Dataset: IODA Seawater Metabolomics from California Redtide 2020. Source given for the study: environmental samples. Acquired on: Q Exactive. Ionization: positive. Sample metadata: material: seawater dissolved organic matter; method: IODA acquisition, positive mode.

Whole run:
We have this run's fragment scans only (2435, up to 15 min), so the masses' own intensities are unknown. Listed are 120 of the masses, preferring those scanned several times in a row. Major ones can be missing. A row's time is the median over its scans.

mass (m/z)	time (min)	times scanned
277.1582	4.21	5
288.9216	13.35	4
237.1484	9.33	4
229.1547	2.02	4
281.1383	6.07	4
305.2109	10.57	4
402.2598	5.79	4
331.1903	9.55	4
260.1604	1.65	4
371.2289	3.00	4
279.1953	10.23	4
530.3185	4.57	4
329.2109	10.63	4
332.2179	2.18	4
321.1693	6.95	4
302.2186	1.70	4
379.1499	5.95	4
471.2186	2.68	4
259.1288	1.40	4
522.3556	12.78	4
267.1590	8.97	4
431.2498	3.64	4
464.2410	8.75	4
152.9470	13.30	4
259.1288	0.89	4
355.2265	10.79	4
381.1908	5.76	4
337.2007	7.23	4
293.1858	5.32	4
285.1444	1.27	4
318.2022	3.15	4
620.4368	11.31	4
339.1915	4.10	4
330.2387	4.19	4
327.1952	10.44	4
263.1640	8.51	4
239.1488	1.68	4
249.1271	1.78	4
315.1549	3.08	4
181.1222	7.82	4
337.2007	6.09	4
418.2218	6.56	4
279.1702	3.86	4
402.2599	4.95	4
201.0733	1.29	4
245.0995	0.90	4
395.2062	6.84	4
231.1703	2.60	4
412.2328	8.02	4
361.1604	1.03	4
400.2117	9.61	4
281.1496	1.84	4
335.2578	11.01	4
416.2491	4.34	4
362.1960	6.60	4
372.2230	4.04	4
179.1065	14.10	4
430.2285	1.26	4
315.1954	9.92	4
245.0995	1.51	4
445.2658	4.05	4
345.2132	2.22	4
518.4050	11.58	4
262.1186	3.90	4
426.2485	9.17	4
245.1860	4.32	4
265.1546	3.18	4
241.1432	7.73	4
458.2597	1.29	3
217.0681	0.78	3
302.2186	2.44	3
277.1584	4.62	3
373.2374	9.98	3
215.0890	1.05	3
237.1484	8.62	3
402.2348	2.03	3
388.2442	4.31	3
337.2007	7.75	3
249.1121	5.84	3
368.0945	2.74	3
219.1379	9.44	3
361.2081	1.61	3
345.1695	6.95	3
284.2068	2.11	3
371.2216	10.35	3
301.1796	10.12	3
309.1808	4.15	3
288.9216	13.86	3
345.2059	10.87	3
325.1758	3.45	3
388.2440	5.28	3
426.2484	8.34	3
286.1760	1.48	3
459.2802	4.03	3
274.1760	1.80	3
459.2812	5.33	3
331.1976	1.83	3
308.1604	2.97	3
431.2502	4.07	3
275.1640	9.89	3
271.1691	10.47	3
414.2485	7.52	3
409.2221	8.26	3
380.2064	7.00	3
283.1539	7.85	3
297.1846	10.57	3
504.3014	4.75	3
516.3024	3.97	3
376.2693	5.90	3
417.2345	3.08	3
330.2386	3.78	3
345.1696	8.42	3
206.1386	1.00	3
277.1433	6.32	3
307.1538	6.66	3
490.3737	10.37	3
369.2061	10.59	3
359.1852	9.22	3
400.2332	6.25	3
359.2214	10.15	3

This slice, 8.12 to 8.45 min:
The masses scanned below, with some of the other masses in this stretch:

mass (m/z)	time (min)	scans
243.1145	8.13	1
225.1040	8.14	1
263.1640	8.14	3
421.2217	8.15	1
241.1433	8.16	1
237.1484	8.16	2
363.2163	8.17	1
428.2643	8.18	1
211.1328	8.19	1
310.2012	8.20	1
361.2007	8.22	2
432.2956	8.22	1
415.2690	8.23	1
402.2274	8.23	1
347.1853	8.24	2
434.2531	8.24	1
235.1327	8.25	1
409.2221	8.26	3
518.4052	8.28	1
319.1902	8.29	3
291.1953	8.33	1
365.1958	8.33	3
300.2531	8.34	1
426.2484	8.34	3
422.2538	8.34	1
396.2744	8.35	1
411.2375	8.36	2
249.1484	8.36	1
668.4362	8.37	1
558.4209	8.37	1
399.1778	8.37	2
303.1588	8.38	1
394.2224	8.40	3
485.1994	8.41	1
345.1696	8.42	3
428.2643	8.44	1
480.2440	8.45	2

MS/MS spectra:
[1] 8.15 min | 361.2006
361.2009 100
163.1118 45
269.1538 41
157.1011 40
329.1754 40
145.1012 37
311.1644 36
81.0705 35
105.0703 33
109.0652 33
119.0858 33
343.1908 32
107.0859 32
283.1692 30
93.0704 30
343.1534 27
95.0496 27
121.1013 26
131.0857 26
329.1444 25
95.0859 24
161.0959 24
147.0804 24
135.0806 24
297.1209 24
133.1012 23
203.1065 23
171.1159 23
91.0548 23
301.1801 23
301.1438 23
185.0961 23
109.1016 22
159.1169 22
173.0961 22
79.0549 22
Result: The ion is C21H29O5+. Estimated probability 1.00.
Peaks: 361.2009 C21H29O5+ (precursor); 343.1908 C21H27O4+ loss of H2O; 329.1754 C20H25O4+ loss of CH4O; 311.1644 C20H23O3+; 301.1801 C19H25O3+ loss of C2H4O2; 301.1438 C18H21O4+ loss of C3H8O; 283.1692 C19H23O2+ loss of C2H6O3; 269.1538 C18H21O2+ loss of C3H8O3; 203.1065 C13H15O2+ loss of C8H14O3; 185.0961 C13H13O+ loss of C8H16O4; 173.0961 C12H13O+ loss of C9H16O4; 163.1118 C11H15O+ loss of C10H14O4; 161.0959 C11H13O+; 159.1169 C12H15+; 157.1011 C12H13+; 147.0804 C10H11O+; 119.0858 C9H11+; 109.1016 C8H13+; 109.0652 C7H9O+; 107.0859 C8H11+; 105.0703 C8H9+; 95.0859 C7H11+; 95.0496 C6H7O+; 93.0704 C7H9+; 91.0548 C7H7+; 81.0705 C6H9+; 79.0549 C6H7+

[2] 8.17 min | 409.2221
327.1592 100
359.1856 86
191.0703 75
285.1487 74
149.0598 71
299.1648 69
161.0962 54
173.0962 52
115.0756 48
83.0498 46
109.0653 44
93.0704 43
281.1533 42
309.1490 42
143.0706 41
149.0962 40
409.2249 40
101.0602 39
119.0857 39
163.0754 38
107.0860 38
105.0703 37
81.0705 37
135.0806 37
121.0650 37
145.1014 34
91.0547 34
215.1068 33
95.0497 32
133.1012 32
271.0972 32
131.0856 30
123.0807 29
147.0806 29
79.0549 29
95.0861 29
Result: C22H33O7+; most likely C22H32O7 as [M+H]+. No structure assigned. Estimated probability 0.89.
Peaks: 409.2249 C22H33O7+ (precursor); 359.1856 C21H27O5+; 327.1592 C20H23O4+; 309.1490 C20H21O3+; 299.1648 C19H23O3+; 281.1533 C19H21O2+; 215.1068 C14H15O2+ loss of C8H18O5; 191.0703 C11H11O3+; 173.0962 C12H13O+; 163.0754 C10H11O2+; 161.0962 C11H13O+; 149.0598 C9H9O2+; 147.0806 C10H11O+; 143.0706 C7H11O3+; 123.0807 C8H11O+; 121.0650 C8H9O+; 119.0857 C9H11+; 115.0756 C6H11O2+; 109.0653 C7H9O+; 107.0860 C8H11+; 105.0703 C8H9+; 101.0602 C5H9O2+; 95.0861 C7H11+; 95.0497 C6H7O+; 93.0704 C7H9+; 91.0547 C7H7+; 83.0498 C5H7O+; 81.0705 C6H9+; 79.0549 C6H7+

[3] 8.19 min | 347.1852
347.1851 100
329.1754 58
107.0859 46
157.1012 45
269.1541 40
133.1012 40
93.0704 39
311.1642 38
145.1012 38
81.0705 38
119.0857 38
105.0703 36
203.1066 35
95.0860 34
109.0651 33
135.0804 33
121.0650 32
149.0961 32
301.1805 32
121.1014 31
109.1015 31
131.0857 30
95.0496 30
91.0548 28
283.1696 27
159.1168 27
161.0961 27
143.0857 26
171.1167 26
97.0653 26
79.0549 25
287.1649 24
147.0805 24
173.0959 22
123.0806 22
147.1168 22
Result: The ion is C20H27O5+. Estimated probability 1.00.
Peaks: 347.1851 C20H27O5+ (precursor); 329.1754 C20H25O4+ loss of H2O; 311.1642 C20H23O3+ loss of 2 H2O; 301.1805 C19H25O3+ loss of CH2O2; 287.1649 C18H23O3+ loss of C2H4O2; 283.1696 C19H23O2+ loss of CH2O2 + H2O; 269.1541 C18H21O2+ loss of C2H6O3; 203.1066 C13H15O2+ loss of C7H12O3; 173.0959 C12H13O+ loss of C8H14O4; 171.1167 C13H15+ loss of C7H12O5; 161.0961 C11H13O+ loss of C9H14O4; 159.1168 C12H15+ loss of C8H12O5; 157.1012 C12H13+ loss of C8H14O5; 147.1168 C11H15+; 147.0805 C10H11O+; 143.0857 C11H11+; 123.0806 C8H11O+; 121.0650 C8H9O+; 119.0857 C9H11+; 109.1015 C8H13+; 109.0651 C7H9O+; 107.0859 C8H11+; 105.0703 C8H9+; 97.0653 C6H9O+; 95.0860 C7H11+; 95.0496 C6H7O+; 93.0704 C7H9+; 91.0548 C7H7+; 81.0705 C6H9+; 79.0549 C6H7+

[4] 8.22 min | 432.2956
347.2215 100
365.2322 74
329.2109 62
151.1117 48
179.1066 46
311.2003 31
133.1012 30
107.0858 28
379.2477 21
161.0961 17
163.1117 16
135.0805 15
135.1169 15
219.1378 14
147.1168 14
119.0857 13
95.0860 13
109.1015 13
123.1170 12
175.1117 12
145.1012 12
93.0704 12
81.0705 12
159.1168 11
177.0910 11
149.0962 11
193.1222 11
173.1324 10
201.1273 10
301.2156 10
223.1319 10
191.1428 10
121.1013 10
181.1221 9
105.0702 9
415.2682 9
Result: The ion is C22H42NO7+. Estimated probability 0.97.
Peaks: 415.2682 C22H39O7+ loss of NH3; 379.2477 C22H35O5+ loss of 2 H2O + NH3; 365.2322 C21H33O5+; 347.2215 C21H31O4+; 329.2109 C21H29O3+; 301.2156 C20H29O2+; 219.1378 C14H19O2+; 201.1273 C14H17O+; 193.1222 C12H17O2+; 191.1428 C13H19O+; 181.1221 C11H17O2+; 179.1066 C11H15O2+; 177.0910 C11H13O2+; 175.1117 C12H15O+; 173.1324 C13H17+; 163.1117 C11H15O+; 161.0961 C11H13O+; 159.1168 C12H15+; 151.1117 C10H15O+; 147.1168 C11H15+; 135.1169 C10H15+; 123.1170 C9H15+; 119.0857 C9H11+; 109.1015 C8H13+; 107.0858 C8H11+; 105.0702 C8H9+; 95.0860 C7H11+; 93.0704 C7H9+; 81.0705 C6H9+

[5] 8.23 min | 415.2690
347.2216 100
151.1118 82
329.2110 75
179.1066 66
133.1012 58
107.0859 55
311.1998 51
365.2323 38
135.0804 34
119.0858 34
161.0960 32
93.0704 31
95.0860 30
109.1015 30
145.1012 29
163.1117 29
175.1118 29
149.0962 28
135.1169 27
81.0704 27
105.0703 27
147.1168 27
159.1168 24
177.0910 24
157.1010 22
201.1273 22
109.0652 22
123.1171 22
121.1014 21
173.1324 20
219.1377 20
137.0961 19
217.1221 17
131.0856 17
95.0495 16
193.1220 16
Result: C22H39O7+; most likely C22H38O7 as [M+H]+. No structure assigned. Estimated probability 0.94.
Peaks: 365.2323 C21H33O5+; 347.2216 C21H31O4+; 329.2110 C21H29O3+; 311.1998 C21H27O2+; 219.1377 C14H19O2+; 217.1221 C14H17O2+; 201.1273 C14H17O+; 193.1220 C12H17O2+; 179.1066 C11H15O2+; 177.0910 C11H13O2+; 175.1118 C12H15O+; 173.1324 C13H17+; 163.1117 C11H15O+; 161.0960 C11H13O+; 159.1168 C12H15+; 157.1010 C12H13+; 151.1118 C10H15O+; 147.1168 C11H15+; 137.0961 C9H13O+; 135.1169 C10H15+; 123.1171 C9H15+; 119.0858 C9H11+; 109.1015 C8H13+; 109.0652 C7H9O+; 107.0859 C8H11+; 105.0703 C8H9+; 95.0860 C7H11+; 95.0495 C6H7O+; 93.0704 C7H9+; 81.0704 C6H9+

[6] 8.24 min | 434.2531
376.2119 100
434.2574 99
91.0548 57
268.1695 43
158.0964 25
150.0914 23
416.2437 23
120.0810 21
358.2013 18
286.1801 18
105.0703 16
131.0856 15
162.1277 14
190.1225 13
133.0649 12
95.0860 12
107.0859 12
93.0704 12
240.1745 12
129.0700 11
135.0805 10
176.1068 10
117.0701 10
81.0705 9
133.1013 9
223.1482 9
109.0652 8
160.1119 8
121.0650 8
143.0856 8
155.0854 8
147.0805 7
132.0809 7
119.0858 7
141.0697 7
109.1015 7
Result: Losses from the precursor: H2O to 416.2437. Small ions: 162.1277 C11H16N+, 160.1119 C11H14N+, 158.0964 C11H12N+, 155.0854 C12H11+, 150.0914 C9H12NO+, 143.0856 C11H11+, 141.0697 C11H9+, 132.0809 C9H10N+, 129.0700 C10H9+, 121.0650 C8H9O+, 120.0810 C8H10N+, 119.0858 C9H11+, 117.0701 C9H9+, 109.1015 C8H13+, 109.0652 C7H9O+, 107.0859 C8H11+, 105.0703 C8H9+, 95.0860 C7H11+, 93.0704 C7H9+.

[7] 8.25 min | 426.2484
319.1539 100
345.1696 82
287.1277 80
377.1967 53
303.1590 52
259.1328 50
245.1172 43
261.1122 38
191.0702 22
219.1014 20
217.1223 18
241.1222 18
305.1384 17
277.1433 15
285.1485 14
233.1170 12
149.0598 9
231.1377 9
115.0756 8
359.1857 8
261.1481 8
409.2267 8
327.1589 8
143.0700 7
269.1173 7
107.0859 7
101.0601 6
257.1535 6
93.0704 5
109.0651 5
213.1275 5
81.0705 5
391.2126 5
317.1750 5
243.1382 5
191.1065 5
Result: Elutes with scan 2, and the two masses fit one molecule, C22H32O7, as [M+H]+ there and [M+NH4]+ here. So this ion is probably C22H36NO7+.

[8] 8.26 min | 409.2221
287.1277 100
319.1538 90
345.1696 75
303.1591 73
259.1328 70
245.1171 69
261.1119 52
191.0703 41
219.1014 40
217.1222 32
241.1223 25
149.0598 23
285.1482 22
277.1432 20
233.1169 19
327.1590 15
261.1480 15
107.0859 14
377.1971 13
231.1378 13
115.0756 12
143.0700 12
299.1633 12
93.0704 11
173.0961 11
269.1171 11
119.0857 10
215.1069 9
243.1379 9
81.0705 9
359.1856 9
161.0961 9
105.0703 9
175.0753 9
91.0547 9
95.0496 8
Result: Best ion formula, uncertain: C22H33O7+. Estimated probability 0.63.
Peaks: 377.1971 C21H29O6+ loss of CH4O; 359.1856 C21H27O5+; 345.1696 C20H25O5+; 327.1590 C20H23O4+; 319.1538 C18H23O5+ loss of C4H10O2; 303.1591 C18H23O4+ loss of C4H10O3; 277.1432 C16H21O4+ loss of C6H12O3; 261.1480 C16H21O3+ loss of C6H12O4; 261.1119 C15H17O4+ loss of C7H16O3; 259.1328 C16H19O3+ loss of C6H14O4; 245.1171 C15H17O3+ loss of C7H16O4; 243.1379 C16H19O2+ loss of C6H14O5; 233.1169 C14H17O3+ loss of C8H16O4; 231.1378 C15H19O2+ loss of C7H14O5; 219.1014 C13H15O3+ loss of C9H18O4; 217.1222 C14H17O2+ loss of C8H16O5; 215.1069 C14H15O2+ loss of C8H18O5; 191.0703 C11H11O3+; 175.0753 C11H11O2+; 173.0961 C12H13O+; 161.0961 C11H13O+; 149.0598 C9H9O2+; 143.0700 C7H11O3+; 119.0857 C9H11+; 115.0756 C6H11O2+; 107.0859 C8H11+; 105.0703 C8H9+; 95.0496 C6H7O+; 93.0704 C7H9+; 91.0547 C7H7+; 81.0705 C6H9+

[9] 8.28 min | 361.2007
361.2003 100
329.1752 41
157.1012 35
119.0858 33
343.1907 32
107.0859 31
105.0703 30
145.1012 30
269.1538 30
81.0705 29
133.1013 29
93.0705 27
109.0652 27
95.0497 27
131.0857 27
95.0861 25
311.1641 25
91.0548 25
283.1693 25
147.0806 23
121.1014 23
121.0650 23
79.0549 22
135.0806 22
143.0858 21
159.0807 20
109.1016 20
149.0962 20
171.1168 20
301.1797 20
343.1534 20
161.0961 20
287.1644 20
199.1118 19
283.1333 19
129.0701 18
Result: The ion is C21H29O5+. Estimated probability 1.00.
Peaks: 361.2003 C21H29O5+ (precursor); 343.1907 C21H27O4+ loss of H2O; 329.1752 C20H25O4+ loss of CH4O; 311.1641 C20H23O3+; 301.1797 C19H25O3+ loss of C2H4O2; 287.1644 C18H23O3+ loss of C3H6O2; 283.1693 C19H23O2+ loss of C2H6O3; 283.1333 C18H19O3+; 269.1538 C18H21O2+ loss of C3H8O3; 199.1118 C14H15O+ loss of C7H14O4; 171.1168 C13H15+ loss of C8H14O5; 161.0961 C11H13O+; 159.0807 C11H11O+; 157.1012 C12H13+; 147.0806 C10H11O+; 143.0858 C11H11+; 129.0701 C10H9+; 121.0650 C8H9O+; 119.0858 C9H11+; 109.1016 C8H13+; 109.0652 C7H9O+; 107.0859 C8H11+; 105.0703 C8H9+; 95.0861 C7H11+; 95.0497 C6H7O+; 93.0705 C7H9+; 91.0548 C7H7+; 81.0705 C6H9+; 79.0549 C6H7+

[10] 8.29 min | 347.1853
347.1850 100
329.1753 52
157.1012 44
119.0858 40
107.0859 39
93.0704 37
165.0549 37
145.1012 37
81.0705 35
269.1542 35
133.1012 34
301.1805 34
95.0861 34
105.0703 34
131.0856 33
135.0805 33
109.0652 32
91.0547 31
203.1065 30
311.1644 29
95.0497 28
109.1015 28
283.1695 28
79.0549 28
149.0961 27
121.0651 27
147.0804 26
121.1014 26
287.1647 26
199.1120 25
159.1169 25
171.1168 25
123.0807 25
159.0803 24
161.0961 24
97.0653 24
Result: The ion is C20H27O5+. Estimated probability 0.99.
Peaks: 347.1850 C20H27O5+ (precursor); 329.1753 C20H25O4+ loss of H2O; 311.1644 C20H23O3+ loss of 2 H2O; 301.1805 C19H25O3+ loss of CH2O2; 287.1647 C18H23O3+ loss of C2H4O2; 283.1695 C19H23O2+ loss of CH2O2 + H2O; 269.1542 C18H21O2+ loss of C2H6O3; 203.1065 C13H15O2+ loss of C7H12O3; 199.1120 C14H15O+ loss of C6H12O4; 171.1168 C13H15+ loss of C7H12O5; 165.0549 C9H9O3+ loss of C11H18O2; 161.0961 C11H13O+ loss of C9H14O4; 159.1169 C12H15+ loss of C8H12O5; 159.0803 C11H11O+ loss of C9H16O4; 157.1012 C12H13+ loss of C8H14O5; 147.0804 C10H11O+; 123.0807 C8H11O+; 121.0651 C8H9O+; 119.0858 C9H11+; 109.1015 C8H13+; 109.0652 C7H9O+; 107.0859 C8H11+; 105.0703 C8H9+; 97.0653 C6H9O+; 95.0861 C7H11+; 95.0497 C6H7O+; 93.0704 C7H9+; 91.0547 C7H7+; 81.0705 C6H9+; 79.0549 C6H7+

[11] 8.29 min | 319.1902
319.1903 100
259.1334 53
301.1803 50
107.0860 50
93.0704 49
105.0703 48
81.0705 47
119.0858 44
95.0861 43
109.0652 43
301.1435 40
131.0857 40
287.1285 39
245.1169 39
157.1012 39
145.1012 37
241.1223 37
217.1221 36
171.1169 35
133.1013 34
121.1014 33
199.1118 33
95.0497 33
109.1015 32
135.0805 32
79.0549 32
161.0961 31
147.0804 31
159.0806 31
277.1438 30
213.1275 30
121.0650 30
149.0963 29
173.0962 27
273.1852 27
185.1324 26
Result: C19H27O4+; most likely C19H26O4 as [M+H]+. No structure assigned. Estimated probability 0.71.
Peaks: 319.1903 C19H27O4+ (precursor); 301.1803 C19H25O3+ loss of H2O; 277.1438 C16H21O4+ loss of C3H6; 273.1852 C18H25O2+ loss of CH2O2; 259.1334 C16H19O3+ loss of C3H8O; 245.1169 C15H17O3+ loss of C4H10O; 241.1223 C16H17O2+; 217.1221 C14H17O2+ loss of C5H10O2; 213.1275 C15H17O+ loss of C4H10O3; 199.1118 C14H15O+ loss of C5H12O3; 185.1324 C14H17+ loss of C5H10O4; 173.0962 C12H13O+ loss of C7H14O3; 171.1169 C13H15+ loss of C6H12O4; 161.0961 C11H13O+ loss of C8H14O3; 159.0806 C11H11O+ loss of C8H16O3; 157.1012 C12H13+ loss of C7H14O4; 147.0804 C10H11O+ loss of C9H16O3; 121.0650 C8H9O+ loss of C11H18O3; 119.0858 C9H11+; 109.1015 C8H13+; 109.0652 C7H9O+; 107.0860 C8H11+; 105.0703 C8H9+; 95.0861 C7H11+; 95.0497 C6H7O+; 93.0704 C7H9+; 81.0705 C6H9+; 79.0549 C6H7+

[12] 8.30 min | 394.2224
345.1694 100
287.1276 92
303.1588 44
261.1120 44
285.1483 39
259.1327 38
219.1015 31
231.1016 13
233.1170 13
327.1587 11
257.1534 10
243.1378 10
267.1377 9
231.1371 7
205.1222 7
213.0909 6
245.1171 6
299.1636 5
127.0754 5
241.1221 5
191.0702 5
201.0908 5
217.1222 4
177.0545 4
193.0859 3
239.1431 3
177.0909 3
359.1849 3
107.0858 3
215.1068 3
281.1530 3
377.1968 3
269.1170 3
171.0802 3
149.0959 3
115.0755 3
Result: C21H32NO6+; most likely C21H28O6 as [M+NH4]+. No structure assigned. Estimated probability 0.98.
Peaks: 345.1694 C20H25O5+; 327.1587 C20H23O4+; 303.1588 C18H23O4+ loss of C3H9NO2; 299.1636 C19H23O3+; 285.1483 C18H21O3+; 267.1377 C18H19O2+; 261.1120 C15H17O4+ loss of C6H15NO2; 259.1327 C16H19O3+ loss of C5H13NO3; 257.1534 C17H21O2+ loss of C4H11NO4; 245.1171 C15H17O3+ loss of C6H15NO3; 243.1378 C16H19O2+ loss of C5H13NO4; 233.1170 C14H17O3+ loss of C7H15NO3; 231.1371 C15H19O2+ loss of C6H13NO4; 231.1016 C14H15O3+ loss of C7H17NO3; 219.1015 C13H15O3+ loss of C8H17NO3; 217.1222 C14H17O2+ loss of C7H15NO4; 213.0909 C14H13O2+; 205.1222 C13H17O2+ loss of C8H15NO4; 201.0908 C13H13O2+ loss of C8H19NO4; 191.0702 C11H11O3+; 127.0754 C7H11O2+

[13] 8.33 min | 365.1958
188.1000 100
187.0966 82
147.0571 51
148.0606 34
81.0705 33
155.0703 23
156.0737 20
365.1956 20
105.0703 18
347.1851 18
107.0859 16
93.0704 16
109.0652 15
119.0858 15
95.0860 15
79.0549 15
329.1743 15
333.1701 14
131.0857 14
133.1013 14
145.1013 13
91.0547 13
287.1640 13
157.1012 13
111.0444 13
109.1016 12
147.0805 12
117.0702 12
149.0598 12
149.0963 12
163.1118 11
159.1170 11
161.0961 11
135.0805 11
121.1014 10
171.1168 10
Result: C20H29O6+; most likely C20H28O6 as [M+H]+. No structure assigned. Estimated probability 0.84.
Peaks: 365.1956 C20H29O6+ (precursor); 347.1851 C20H27O5+ loss of H2O; 333.1701 C19H25O5+ loss of CH4O; 329.1743 C20H25O4+ loss of 2 H2O; 287.1640 C18H23O3+ loss of C2H6O3; 187.0966 C9H15O4+ loss of C11H14O2; 171.1168 C13H15+ loss of C7H14O6; 163.1118 C11H15O+; 161.0961 C11H13O+; 159.1170 C12H15+; 157.1012 C12H13+; 155.0703 C8H11O3+; 149.0598 C9H9O2+; 147.0805 C10H11O+; 119.0858 C9H11+; 117.0702 C9H9+; 111.0444 C6H7O2+; 109.1016 C8H13+; 109.0652 C7H9O+; 107.0859 C8H11+; 105.0703 C8H9+; 95.0860 C7H11+; 93.0704 C7H9+; 91.0547 C7H7+; 81.0705 C6H9+; 79.0549 C6H7+

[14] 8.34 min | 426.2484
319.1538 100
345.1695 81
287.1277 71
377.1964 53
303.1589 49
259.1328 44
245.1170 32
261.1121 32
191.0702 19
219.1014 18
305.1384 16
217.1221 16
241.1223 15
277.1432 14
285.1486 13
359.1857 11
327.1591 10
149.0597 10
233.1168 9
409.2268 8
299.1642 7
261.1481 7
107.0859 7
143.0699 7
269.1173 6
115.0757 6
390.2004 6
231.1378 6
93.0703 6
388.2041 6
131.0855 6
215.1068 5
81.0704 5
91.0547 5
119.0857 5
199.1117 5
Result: Comes out with scan 2, and together they fit one molecule, C22H32O7, as [M+H]+ there and [M+NH4]+ here. The ion is then C22H36NO7+.

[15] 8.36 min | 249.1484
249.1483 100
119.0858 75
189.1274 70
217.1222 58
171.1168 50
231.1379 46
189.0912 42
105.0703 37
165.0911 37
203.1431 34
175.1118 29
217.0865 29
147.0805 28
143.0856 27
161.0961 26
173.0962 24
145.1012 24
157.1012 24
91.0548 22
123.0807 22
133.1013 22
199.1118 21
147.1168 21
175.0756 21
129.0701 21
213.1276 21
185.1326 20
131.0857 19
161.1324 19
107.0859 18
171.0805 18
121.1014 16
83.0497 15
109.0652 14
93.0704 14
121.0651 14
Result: The ion is C15H21O3+. Estimated probability 1.00.
Peaks: 249.1483 C15H21O3+ (precursor); 231.1379 C15H19O2+ loss of H2O; 217.1222 C14H17O2+ loss of CH4O; 213.1276 C15H17O+ loss of 2 H2O; 203.1431 C14H19O+ loss of CH2O2; 199.1118 C14H15O+; 189.1274 C13H17O+ loss of C2H4O2; 189.0912 C12H13O2+ loss of C3H8O; 185.1326 C14H17+ loss of CH2O2 + H2O; 175.1118 C12H15O+ loss of C3H6O2; 175.0756 C11H11O2+ loss of C4H10O; 173.0962 C12H13O+ loss of C3H8O2; 171.1168 C13H15+ loss of C2H6O3; 171.0805 C12H11O+; 165.0911 C10H13O2+ loss of C5H8O; 161.1324 C12H17+ loss of C3H4O3; 161.0961 C11H13O+ loss of C4H8O2; 157.1012 C12H13+ loss of C3H8O3; 147.1168 C11H15+ loss of C4H6O3; 147.0805 C10H11O+ loss of C5H10O2; 143.0856 C11H11+ loss of C4H10O3; 129.0701 C10H9+ loss of C5H12O3; 123.0807 C8H11O+ loss of C7H10O2; 121.0651 C8H9O+ loss of C7H12O2; 119.0858 C9H11+ loss of C6H10O3; 109.0652 C7H9O+ loss of C8H12O2; 107.0859 C8H11+ loss of C7H10O3; 105.0703 C8H9+ loss of C7H12O3; 93.0704 C7H9+ loss of C8H12O3; 91.0548 C7H7+ loss of C8H14O3; 83.0497 C5H7O+ loss of C10H14O2

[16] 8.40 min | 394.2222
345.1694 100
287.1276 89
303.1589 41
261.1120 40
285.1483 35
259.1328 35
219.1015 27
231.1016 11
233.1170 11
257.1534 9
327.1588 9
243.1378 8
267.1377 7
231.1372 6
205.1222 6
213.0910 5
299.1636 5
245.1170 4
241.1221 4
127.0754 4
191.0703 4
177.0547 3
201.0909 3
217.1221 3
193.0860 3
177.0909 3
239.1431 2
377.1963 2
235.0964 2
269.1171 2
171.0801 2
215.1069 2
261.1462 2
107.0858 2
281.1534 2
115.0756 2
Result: C21H32NO6+; most likely C21H28O6 as [M+NH4]+. No structure assigned. Estimated probability 0.98.
Peaks: 345.1694 C20H25O5+; 327.1588 C20H23O4+; 303.1589 C18H23O4+ loss of C3H9NO2; 299.1636 C19H23O3+; 285.1483 C18H21O3+; 267.1377 C18H19O2+; 261.1120 C15H17O4+ loss of C6H15NO2; 259.1328 C16H19O3+ loss of C5H13NO3; 257.1534 C17H21O2+ loss of C4H11NO4; 245.1170 C15H17O3+ loss of C6H15NO3; 243.1378 C16H19O2+ loss of C5H13NO4; 233.1170 C14H17O3+ loss of C7H15NO3; 231.1372 C15H19O2+ loss of C6H13NO4; 231.1016 C14H15O3+ loss of C7H17NO3; 219.1015 C13H15O3+ loss of C8H17NO3; 213.0910 C14H13O2+; 205.1222 C13H17O2+ loss of C8H15NO4; 191.0703 C11H11O3+; 127.0754 C7H11O2+

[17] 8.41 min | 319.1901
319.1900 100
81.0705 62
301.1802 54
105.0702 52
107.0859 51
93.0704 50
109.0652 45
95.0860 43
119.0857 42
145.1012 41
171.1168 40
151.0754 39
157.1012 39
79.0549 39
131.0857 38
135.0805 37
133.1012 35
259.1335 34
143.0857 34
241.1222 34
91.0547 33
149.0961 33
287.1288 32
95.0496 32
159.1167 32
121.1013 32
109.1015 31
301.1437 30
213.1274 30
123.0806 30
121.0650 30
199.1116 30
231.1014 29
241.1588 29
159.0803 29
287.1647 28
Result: The ion is C19H27O4+. Estimated probability 1.00.
Peaks: 319.1900 C19H27O4+ (precursor); 301.1802 C19H25O3+ loss of H2O; 287.1647 C18H23O3+ loss of CH4O; 259.1335 C16H19O3+ loss of C3H8O; 241.1588 C17H21O+ loss of C2H6O3; 241.1222 C16H17O2+; 231.1014 C14H15O3+ loss of C5H12O; 213.1274 C15H17O+ loss of C4H10O3; 199.1116 C14H15O+ loss of C5H12O3; 171.1168 C13H15+ loss of C6H12O4; 159.1167 C12H15+ loss of C7H12O4; 159.0803 C11H11O+ loss of C8H16O3; 157.1012 C12H13+ loss of C7H14O4; 151.0754 C9H11O2+ loss of C10H16O2; 143.0857 C11H11+ loss of C8H16O4; 123.0806 C8H11O+ loss of C11H16O3; 121.0650 C8H9O+ loss of C11H18O3; 119.0857 C9H11+; 109.1015 C8H13+; 109.0652 C7H9O+; 107.0859 C8H11+; 105.0702 C8H9+; 95.0860 C7H11+; 95.0496 C6H7O+; 93.0704 C7H9+; 91.0547 C7H7+; 81.0705 C6H9+; 79.0549 C6H7+

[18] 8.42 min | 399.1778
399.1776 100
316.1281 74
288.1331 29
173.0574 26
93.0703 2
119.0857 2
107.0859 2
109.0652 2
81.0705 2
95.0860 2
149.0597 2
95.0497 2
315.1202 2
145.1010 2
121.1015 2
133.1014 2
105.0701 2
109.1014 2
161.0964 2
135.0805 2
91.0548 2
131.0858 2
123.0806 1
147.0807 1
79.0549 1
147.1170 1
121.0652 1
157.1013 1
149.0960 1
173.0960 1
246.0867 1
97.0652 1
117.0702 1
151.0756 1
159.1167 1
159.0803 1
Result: Best ion formula, uncertain: C21H28NaO6+. Estimated probability 0.62.
Peaks: 399.1776 C21H28NaO6+ (precursor); 316.1281 C16H21NaO5+•; 288.1331 C15H21NaO4+•; 173.0574 C9H10NaO2+

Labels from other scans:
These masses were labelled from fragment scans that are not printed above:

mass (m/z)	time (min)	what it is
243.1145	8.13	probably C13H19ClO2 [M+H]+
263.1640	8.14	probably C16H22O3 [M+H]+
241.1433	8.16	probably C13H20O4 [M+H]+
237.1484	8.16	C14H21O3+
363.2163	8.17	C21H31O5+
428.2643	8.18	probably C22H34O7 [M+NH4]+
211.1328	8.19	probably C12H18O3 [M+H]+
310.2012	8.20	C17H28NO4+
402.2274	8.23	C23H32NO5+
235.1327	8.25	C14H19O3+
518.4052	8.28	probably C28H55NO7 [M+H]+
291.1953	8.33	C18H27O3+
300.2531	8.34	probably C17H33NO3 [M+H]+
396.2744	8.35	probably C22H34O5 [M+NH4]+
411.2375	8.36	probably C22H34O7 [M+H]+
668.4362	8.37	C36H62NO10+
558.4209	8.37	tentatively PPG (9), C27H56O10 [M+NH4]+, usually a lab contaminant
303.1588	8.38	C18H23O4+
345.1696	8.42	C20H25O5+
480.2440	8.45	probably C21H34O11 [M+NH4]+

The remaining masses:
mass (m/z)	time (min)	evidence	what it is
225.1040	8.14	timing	probably [M+H-H2O]+ of the molecule that gives 243.1145 (C13H19ClO2)
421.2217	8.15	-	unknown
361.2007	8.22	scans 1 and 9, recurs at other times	C21H29O5+ (perhaps background, or a peak's tail)
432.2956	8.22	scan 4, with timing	probably [M+NH4]+ of the molecule that gives 415.2690 (C22H38O7)
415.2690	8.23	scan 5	probably C22H38O7 [M+H]+
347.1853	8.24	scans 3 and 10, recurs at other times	C20H27O5+ (perhaps background, or a peak's tail)
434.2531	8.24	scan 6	unknown
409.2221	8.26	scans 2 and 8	probably C22H32O7 [M+H]+
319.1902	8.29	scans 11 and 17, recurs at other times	probably C19H26O4 [M+H]+ (perhaps background, or a peak's tail)
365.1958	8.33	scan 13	probably C20H28O6 [M+H]+
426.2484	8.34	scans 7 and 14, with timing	probably [M+NH4]+ of the molecule that gives 409.2221 (C22H32O7)
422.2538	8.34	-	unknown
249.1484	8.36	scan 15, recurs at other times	C15H21O3+ (perhaps background, or a peak's tail)
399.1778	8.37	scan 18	tentatively C21H28NaO6+
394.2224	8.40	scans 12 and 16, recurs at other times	probably C21H28O6 [M+NH4]+ (perhaps background, or a peak's tail)
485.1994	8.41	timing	probably [M+Na]+ of the molecule that gives 480.2440 (C21H34O11)
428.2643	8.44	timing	probably [M+NH4]+ of the molecule that gives 411.2375 (C22H34O7)

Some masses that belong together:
- At 8.13 min, 2 masses probably come from one molecule, C13H19ClO2: 243.1145 [M+H]+ and 225.1040 [M+H-H2O]+.
- At 8.23 min, 2 masses probably come from one molecule, C22H38O7: 415.2690 [M+H]+ and 432.2956 [M+NH4]+.
- At 8.26 min, 2 masses probably come from one molecule, C22H32O7: 409.2221 [M+H]+ and 426.2484 [M+NH4]+.
- At 8.36 min, 2 masses probably come from one molecule, C22H34O7: 411.2375 [M+H]+ and 428.2643 [M+NH4]+.
- At 8.45 min, 2 masses probably come from one molecule, C21H34O11: 480.2440 [M+NH4]+ and 485.1994 [M+Na]+.